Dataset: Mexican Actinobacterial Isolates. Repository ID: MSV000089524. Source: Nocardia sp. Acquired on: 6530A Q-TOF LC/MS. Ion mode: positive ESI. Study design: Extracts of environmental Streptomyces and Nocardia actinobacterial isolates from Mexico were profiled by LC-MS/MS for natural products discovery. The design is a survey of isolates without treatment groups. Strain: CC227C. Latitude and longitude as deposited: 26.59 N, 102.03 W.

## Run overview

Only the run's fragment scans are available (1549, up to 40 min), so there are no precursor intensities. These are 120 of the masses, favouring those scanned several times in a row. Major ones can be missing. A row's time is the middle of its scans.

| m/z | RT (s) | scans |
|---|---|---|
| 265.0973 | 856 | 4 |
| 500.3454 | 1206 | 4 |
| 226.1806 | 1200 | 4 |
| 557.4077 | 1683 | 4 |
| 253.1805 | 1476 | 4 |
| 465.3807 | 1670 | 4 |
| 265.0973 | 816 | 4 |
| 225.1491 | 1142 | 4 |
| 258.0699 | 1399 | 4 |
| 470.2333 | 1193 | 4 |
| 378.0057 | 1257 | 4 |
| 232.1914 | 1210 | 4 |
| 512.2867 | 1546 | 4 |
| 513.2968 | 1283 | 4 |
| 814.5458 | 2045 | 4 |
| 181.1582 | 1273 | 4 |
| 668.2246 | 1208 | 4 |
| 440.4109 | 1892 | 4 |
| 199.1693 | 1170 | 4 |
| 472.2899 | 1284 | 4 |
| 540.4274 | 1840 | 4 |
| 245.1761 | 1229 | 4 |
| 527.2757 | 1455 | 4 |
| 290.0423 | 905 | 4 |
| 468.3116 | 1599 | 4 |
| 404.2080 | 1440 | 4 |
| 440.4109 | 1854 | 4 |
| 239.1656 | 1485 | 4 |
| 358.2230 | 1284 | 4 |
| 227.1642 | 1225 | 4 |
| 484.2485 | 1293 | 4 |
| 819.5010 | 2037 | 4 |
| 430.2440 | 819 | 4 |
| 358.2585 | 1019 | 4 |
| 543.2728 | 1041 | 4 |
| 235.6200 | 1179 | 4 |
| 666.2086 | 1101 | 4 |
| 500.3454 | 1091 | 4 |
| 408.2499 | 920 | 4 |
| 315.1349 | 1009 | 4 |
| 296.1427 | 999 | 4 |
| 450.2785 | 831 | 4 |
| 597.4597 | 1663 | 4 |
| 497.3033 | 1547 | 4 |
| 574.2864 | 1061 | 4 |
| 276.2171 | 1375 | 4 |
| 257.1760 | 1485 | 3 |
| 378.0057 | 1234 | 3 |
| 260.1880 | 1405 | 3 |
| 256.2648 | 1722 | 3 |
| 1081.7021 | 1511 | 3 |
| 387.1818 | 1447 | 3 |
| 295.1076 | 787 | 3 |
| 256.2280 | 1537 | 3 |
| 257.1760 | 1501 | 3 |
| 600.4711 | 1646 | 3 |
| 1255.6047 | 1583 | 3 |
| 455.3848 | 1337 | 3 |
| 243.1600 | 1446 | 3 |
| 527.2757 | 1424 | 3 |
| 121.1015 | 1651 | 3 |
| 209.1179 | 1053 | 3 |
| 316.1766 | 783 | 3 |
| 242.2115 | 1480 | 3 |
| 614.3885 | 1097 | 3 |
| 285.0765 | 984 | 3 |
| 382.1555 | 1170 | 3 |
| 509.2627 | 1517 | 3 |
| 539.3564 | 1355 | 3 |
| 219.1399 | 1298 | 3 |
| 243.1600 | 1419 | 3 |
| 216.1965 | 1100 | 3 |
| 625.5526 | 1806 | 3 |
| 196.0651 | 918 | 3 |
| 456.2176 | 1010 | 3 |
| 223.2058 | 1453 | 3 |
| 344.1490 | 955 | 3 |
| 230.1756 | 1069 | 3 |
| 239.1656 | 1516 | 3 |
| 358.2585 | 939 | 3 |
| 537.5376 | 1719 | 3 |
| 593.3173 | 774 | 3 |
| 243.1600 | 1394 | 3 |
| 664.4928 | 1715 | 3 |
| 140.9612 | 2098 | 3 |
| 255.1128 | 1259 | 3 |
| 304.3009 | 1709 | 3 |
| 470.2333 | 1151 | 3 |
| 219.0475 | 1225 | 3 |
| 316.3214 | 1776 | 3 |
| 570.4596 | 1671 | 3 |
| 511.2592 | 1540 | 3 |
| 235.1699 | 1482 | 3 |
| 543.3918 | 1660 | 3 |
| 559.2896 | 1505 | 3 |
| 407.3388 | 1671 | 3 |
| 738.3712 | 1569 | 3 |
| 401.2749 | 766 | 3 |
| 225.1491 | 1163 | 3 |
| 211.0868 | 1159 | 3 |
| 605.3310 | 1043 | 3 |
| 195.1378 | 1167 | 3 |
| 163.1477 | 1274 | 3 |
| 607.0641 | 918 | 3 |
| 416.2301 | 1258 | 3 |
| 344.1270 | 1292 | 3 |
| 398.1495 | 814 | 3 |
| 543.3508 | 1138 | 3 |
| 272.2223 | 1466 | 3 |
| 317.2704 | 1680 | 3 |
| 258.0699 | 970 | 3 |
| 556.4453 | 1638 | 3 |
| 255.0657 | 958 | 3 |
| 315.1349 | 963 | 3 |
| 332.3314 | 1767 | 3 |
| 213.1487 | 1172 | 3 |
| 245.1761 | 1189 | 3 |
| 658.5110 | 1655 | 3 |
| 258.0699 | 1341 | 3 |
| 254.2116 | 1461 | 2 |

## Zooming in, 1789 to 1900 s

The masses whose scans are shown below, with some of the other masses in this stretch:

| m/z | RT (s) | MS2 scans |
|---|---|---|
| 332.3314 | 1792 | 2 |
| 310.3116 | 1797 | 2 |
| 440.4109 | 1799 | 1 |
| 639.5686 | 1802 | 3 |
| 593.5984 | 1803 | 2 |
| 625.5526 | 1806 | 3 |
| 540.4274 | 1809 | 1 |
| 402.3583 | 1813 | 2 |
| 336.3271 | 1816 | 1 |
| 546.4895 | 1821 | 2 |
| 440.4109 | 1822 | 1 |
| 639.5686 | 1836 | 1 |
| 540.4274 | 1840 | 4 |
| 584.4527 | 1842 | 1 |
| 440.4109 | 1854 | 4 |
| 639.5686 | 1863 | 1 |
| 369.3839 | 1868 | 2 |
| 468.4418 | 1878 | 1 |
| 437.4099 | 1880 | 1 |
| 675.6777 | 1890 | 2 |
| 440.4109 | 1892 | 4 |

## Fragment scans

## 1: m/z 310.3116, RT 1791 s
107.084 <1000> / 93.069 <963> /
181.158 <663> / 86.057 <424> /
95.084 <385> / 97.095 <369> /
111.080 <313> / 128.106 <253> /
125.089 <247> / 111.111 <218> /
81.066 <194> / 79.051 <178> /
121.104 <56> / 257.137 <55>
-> Tentative composition C20H40NO+. (p = 0.73).
Peak assignments:
  181.158: C12H21O+ (C8H19N lost)
  128.106: C7H14NO+ (C13H26 lost)
  111.080: C7H11O+ (C13H29N lost)
  107.084: C8H11+
  95.084: C7H11+
  93.069: C7H9+

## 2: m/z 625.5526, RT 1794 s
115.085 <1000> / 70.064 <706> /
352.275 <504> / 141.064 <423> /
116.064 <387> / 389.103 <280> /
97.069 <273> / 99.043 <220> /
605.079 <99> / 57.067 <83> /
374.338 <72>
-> Tentative composition C37H73N2O5+. (p = 0.63).
Peak assignments:
  141.064: C6H9N2O2+
  115.085: C5H11N2O+
  99.043: C5H7O2+
  70.064: C4H8N+
Structure candidates for C37H72N2O5 [M+H]+, most likely first:
  0.14 5-amino-2-(7-docosanoyloxydecanoylamino)pentanoic acid, CCCCCCCCCCCCCCCCCCCCCC(=O)OC(CCC)CCCCCC(=O)NC(CCCN)C(=O)O
  0.05 CCCCCCCCCCCCCCCC(=O)OC(CCCCCCCCCCCCC)CC(=O)NC(CCCN)C(=O)O
  0.04 Ornithine-containing lipid, CC(C)CCCCCCCCCCCC(=O)OC(CCCCCCCCCCCC(C)C)CC(=O)NC(CCCN)C(=O)O
  0.03 5-amino-2-(9-decanoyloxydocosanoylamino)pentanoic acid, CCCCCCCCCCCCCC(CCCCCCCC(=O)NC(CCCN)C(=O)O)OC(=O)CCCCCCCCC
  0.74 other

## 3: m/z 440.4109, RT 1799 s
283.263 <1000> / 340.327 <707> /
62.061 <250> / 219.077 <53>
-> Tentative composition C27H54NO3+. (p = 0.51).
Peak assignments:
  283.263: C18H35O2+ (C9H19NO lost)
  62.061: C2H8NO+

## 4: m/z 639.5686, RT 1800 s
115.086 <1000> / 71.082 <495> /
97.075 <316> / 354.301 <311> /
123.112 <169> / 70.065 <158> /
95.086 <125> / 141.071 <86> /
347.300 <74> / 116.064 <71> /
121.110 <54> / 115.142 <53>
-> Tentative composition C38H75N2O5+. (p = 0.73). Class: Carboxylic acids and derivatives.
Peak assignments:
  354.301: C21H40NO3+
  141.071: C11H9+
  115.086: C5H11N2O+
  97.075: C5H9N2+
  95.086: C7H11+
  70.065: C4H8N+
Structure candidates for C38H74N2O5 [M+H]+, most likely first:
  0.14 5-amino-2-(9-undecanoyloxydocosanoylamino)pentanoic acid, CCCCCCCCCCCCCC(CCCCCCCC(=O)NC(CCCN)C(=O)O)OC(=O)CCCCCCCCCC
  0.08 5-amino-2-(9-decanoyloxytricosanoylamino)pentanoic acid, CCCCCCCCCCCCCCC(CCCCCCCC(=O)NC(CCCN)C(=O)O)OC(=O)CCCCCCCCC
  0.07 CCCCCCCCCCCCCCCCC(=O)OC(CCCCCCCC)CCCCCCC(=O)NC(CCCN)C(=O)O
  0.05 CCCCCCCCCCCCCC(=O)OC(CCCCCCCCCC)CCCCCCCC(=O)NC(CCCN)C(=O)O
  0.05 5-amino-2-(9-dodecanoyloxyhenicosanoylamino)pentanoic acid, CCCCCCCCCCCCC(CCCCCCCC(=O)NC(CCCN)C(=O)O)OC(=O)CCCCCCCCCCC
  0.61 other

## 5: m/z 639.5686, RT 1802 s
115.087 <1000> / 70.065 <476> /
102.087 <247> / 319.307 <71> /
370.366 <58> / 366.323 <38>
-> Tentative composition C38H75N2O5+. (p = 0.57).
Peak assignments:
  370.366: C23H48NO2+
  319.307: C21H39N2+
  115.087: C5H11N2O+
  70.065: C4H8N+
Structure candidates for C38H74N2O5 [M+H]+, most likely first:
  0.12 5-amino-2-(7-tricosanoyloxydecanoylamino)pentanoic acid, CCCCCCCCCCCCCCCCCCCCCCC(=O)OC(CCC)CCCCCC(=O)NC(CCCN)C(=O)O
  0.88 other

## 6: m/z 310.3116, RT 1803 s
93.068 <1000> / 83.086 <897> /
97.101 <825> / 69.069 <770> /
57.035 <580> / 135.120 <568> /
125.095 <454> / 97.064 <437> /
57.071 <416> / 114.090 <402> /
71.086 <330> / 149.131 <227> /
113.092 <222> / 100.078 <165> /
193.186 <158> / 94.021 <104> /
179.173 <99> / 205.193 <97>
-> C20H40NO+; most likely C20H39NO as [M+H]+. No structure assigned. (p = 0.81).
Peak assignments:
  149.131: C11H17+
  125.095: C8H13O+ (C12H27N lost)
  114.090: C6H12NO+ (C14H28 lost)
  97.101: C7H13+
  97.064: C6H9O+
  93.068: C7H9+
  83.086: C6H11+
  71.086: C5H11+
  69.069: C5H9+
  57.071: C4H9+
  57.035: C3H5O+

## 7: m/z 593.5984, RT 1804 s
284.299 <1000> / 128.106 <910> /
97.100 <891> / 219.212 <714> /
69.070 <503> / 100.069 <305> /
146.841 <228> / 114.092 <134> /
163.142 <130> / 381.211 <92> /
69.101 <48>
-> Low-mass fragments fit 163.142 C7H19N2O2+, 97.100 C7H13+, 69.070 C5H9+.

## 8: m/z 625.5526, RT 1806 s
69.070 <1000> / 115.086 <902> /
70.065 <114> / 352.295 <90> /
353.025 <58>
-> C37H73N2O5+; most likely C37H72N2O5 as [M+H]+. No structure assigned. (p = 0.82).
Peak assignments:
  115.086: C5H11N2O+
  70.065: C4H8N+
  69.070: C5H9+
Structure candidates for C37H72N2O5 [M+H]+, most likely first:
  0.28 Ornithine-containing lipid, CC(C)CCCCCCCCCCCC(=O)OC(CCCCCCCCCCCC(C)C)CC(=O)NC(CCCN)C(=O)O
  0.06 5-amino-2-(7-docosanoyloxydecanoylamino)pentanoic acid, CCCCCCCCCCCCCCCCCCCCCC(=O)OC(CCC)CCCCCC(=O)NC(CCCN)C(=O)O
  0.06 5-amino-2-(9-undecanoyloxyhenicosanoylamino)pentanoic acid, CCCCCCCCCCCCC(CCCCCCCC(=O)NC(CCCN)C(=O)O)OC(=O)CCCCCCCCCC
  0.06 5-amino-2-(9-decanoyloxydocosanoylamino)pentanoic acid, CCCCCCCCCCCCCC(CCCCCCCC(=O)NC(CCCN)C(=O)O)OC(=O)CCCCCCCCC
  0.04 CCCCCCCCCCCCCCCC(=O)OC(CCCCCCCCCCCCC)CC(=O)NC(CCCN)C(=O)O
  0.50 other

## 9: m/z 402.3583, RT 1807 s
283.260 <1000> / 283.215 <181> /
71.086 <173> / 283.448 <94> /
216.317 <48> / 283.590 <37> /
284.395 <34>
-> Ion formula C23H48NO4+; adduct and structure open. (p = 0.92).
Peak assignments:
  283.260: C18H35O2+ (C5H13NO2 lost)
  71.086: C5H11+

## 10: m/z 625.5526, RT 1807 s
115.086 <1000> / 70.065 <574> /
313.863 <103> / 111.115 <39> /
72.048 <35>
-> C37H73N2O5+; most likely C37H72N2O5 as [M+H]+. No structure assigned. (p = 0.82). Class: Carboxylic acids and derivatives.
Peak assignments:
  115.086: C5H11N2O+
  70.065: C4H8N+

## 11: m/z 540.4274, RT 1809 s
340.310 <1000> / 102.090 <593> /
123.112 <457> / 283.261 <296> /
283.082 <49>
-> Tentative composition C31H58NO6+. Some main peaks are unassigned, so the spectrum may be mixed.

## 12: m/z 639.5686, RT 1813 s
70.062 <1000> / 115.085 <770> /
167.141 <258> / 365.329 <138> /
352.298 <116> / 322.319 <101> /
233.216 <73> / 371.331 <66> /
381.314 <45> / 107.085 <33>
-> Ion formula C38H75N2O5+; adduct and structure open. (p = 0.94). Class: Carboxylic acids and derivatives. A better scan would help confirm this.
Peak assignments:
  381.314: C22H41N2O3+
  167.141: C11H19O+
  115.085: C5H11N2O+

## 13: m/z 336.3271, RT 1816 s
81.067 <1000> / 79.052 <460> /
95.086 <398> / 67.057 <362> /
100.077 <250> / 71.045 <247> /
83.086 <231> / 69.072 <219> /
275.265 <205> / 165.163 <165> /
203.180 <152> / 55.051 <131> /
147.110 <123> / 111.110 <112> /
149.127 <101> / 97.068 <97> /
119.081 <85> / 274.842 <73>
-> Tentative composition C22H42NO+. A better scan would help confirm this. Some main peaks are unassigned, so the spectrum may be mixed.

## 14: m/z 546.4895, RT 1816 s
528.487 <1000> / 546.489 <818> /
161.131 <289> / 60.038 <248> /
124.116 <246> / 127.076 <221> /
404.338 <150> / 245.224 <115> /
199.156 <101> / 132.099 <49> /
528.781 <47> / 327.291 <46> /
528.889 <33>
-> Tentative composition C35H64NO3+. A better scan would help confirm this.

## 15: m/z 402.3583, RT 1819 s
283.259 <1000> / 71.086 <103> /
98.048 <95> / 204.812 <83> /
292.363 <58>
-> Formula candidates: C23H48NO4+ 0.55. Assuming C23H48NO4+: fragment formulas: 283.259 C18H35O2+, 71.086 C5H11+.

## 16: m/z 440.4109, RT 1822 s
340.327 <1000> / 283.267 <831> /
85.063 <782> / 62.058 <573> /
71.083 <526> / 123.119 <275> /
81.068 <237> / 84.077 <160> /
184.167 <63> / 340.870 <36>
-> Tentative composition C27H54NO3+. A better scan would help confirm this. Some main peaks are unassigned, so the spectrum may be mixed.

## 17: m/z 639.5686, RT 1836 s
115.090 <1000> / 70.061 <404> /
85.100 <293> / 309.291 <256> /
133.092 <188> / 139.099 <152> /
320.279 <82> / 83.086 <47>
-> Tentative composition C38H75N2O5+. A better scan would help confirm this. Some main peaks are unassigned, so the spectrum may be mixed.

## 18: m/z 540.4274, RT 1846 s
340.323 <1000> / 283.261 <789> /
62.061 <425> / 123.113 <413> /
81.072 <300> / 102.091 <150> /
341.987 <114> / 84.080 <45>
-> C31H58NO6+; most likely C31H57NO6 as [M+H]+. No structure assigned. (p = 0.94). Class: Fatty Acyls.
Peak assignments:
  340.323: C21H42NO2+
  283.261: C18H35O2+
  102.091: C5H12NO+
  84.080: C5H10N+
  62.061: C2H8NO+
Structure candidates for C31H57NO6 [M+H]+, most likely first:
  0.23 CCCCCCCCCCCCCCCC(=O)OCCN1C(C)(C)CC(OC(=O)CCC(=O)O)CC1(C)C (in silico)
  0.77 other

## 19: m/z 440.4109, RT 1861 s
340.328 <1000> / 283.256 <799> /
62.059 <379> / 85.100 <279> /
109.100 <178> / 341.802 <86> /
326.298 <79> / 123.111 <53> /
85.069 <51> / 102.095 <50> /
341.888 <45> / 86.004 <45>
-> Ion formula C27H54NO3+; adduct and structure open. A better scan would help confirm this. Some main peaks are unassigned, so the spectrum may be mixed.

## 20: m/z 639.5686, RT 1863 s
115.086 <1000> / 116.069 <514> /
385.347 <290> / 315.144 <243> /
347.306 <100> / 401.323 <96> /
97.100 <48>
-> C38H75N2O5+; most likely C38H74N2O5 as [M+H]+. No structure assigned. (p = 0.74). Class: Carboxylic acids and derivatives.
Peak assignments:
  401.323: C23H45O5+
  347.306: C22H39N2O+
  116.069: C5H10NO2+
  115.086: C5H11N2O+
  97.100: C7H13+
Structure candidates for C38H74N2O5 [M+H]+, most likely first:
  0.14 5-amino-2-(9-decanoyloxytricosanoylamino)pentanoic acid, CCCCCCCCCCCCCCC(CCCCCCCC(=O)NC(CCCN)C(=O)O)OC(=O)CCCCCCCCC
  0.06 5-amino-2-(9-undecanoyloxydocosanoylamino)pentanoic acid, CCCCCCCCCCCCCC(CCCCCCCC(=O)NC(CCCN)C(=O)O)OC(=O)CCCCCCCCCC
  0.06 5-amino-2-(9-dodecanoyloxyhenicosanoylamino)pentanoic acid, CCCCCCCCCCCCC(CCCCCCCC(=O)NC(CCCN)C(=O)O)OC(=O)CCCCCCCCCCC
  0.04 5-amino-2-(9-tridecanoyloxyicosanoylamino)pentanoic acid, CCCCCCCCCCCCC(=O)OC(CCCCCCCCCCC)CCCCCCCC(=O)NC(CCCN)C(=O)O
  0.04 CCCCCCCCCCCCCC(=O)OC(CCCCCCCCCC)CCCCCCCC(=O)NC(CCCN)C(=O)O
  0.66 other

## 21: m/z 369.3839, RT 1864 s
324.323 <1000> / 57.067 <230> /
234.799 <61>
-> C23H49N2O+; most likely C23H48N2O as [M+H]+. No structure assigned. (p = 0.83).
Peak assignments:
  324.323: C21H42NO+ (C2H7N lost)
Structure candidates for C23H48N2O [M+H]+, most likely first:
  0.41 Stearamidopropyl dimethylamine, CCCCCCCCCCCCCCCCCC(=O)NCCCN(C)C
  0.18 N-[3-(dimethylamino)propyl]-16-methylheptadecanamide, CC(C)CCCCCCCCCCCCCCC(=O)NCCCN(C)C
  0.07 N-[1-(dimethylamino)propan-2-yl]octadecanamide, CCCCCCCCCCCCCCCCCC(=O)NC(C)CN(C)C
  0.34 other

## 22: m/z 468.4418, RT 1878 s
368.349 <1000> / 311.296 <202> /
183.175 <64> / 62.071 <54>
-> Tentative composition C29H58NO3+. (p = 0.67).
Peak assignments:
  368.349: C23H46NO2+ (C6H12O lost)
  311.296: C20H39O2+ (C9H19NO lost)
  183.175: C12H23O+

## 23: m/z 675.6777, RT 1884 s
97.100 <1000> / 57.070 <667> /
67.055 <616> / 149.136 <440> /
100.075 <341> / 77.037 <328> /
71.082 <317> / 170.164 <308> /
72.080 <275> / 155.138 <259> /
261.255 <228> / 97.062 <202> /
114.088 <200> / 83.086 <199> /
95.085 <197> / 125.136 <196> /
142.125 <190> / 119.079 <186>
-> Ion formula C44H87N2O2+; adduct and structure open. A better scan would help confirm this. (p = 0.93).
Peak assignments:
  100.075: C5H10NO+
  97.100: C7H13+
  95.085: C7H11+
  83.086: C6H11+
  77.037: C6H5+
  72.080: C4H10N+
  67.055: C5H7+
  57.070: C4H9+

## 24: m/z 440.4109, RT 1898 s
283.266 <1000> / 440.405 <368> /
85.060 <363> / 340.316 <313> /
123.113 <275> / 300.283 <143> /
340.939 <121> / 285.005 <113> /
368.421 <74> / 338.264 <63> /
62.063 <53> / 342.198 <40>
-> Ion formula C27H54NO3+; adduct and structure open. A better scan would help confirm this.

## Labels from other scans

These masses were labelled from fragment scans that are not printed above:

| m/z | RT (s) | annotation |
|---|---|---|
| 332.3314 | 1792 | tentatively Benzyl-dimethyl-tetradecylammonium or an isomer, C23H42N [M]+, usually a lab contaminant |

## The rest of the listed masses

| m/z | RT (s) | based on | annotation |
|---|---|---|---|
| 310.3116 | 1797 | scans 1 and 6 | probably C20H39NO [M+H]+ |
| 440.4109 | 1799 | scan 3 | tentatively C27H54NO3+ |
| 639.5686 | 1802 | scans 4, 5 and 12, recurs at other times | tentatively C38H75N2O5+ (perhaps background, or a peak's tail) |
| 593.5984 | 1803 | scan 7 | unassigned |
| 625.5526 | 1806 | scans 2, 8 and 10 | probably C37H72N2O5 [M+H]+ |
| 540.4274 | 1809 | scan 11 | tentatively C31H58NO6+ (the spectrum may be mixed) |
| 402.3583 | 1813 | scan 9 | C23H48NO4+ |
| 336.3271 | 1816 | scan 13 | tentatively C22H42NO+ (the spectrum may be mixed) |
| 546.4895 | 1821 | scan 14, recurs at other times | tentatively C35H64NO3+ (perhaps background, or a peak's tail) |
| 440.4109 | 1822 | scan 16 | tentatively C27H54NO3+ (the spectrum may be mixed) |
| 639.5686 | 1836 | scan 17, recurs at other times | tentatively C38H75N2O5+ (the spectrum may be mixed) (perhaps background, or a peak's tail) |
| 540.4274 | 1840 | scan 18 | probably C31H57NO6 [M+H]+ |
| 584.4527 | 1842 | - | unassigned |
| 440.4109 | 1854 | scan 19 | probably C27H54NO3+ (the spectrum may be mixed) |
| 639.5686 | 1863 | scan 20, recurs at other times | probably C38H74N2O5 [M+H]+ (perhaps background, or a peak's tail) |
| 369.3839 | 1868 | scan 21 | probably C23H48N2O [M+H]+ |
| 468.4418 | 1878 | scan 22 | tentatively C29H58NO3+ |
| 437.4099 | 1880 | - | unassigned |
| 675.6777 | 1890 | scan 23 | probably C44H87N2O2+ |
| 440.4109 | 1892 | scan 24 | probably C27H54NO3+ |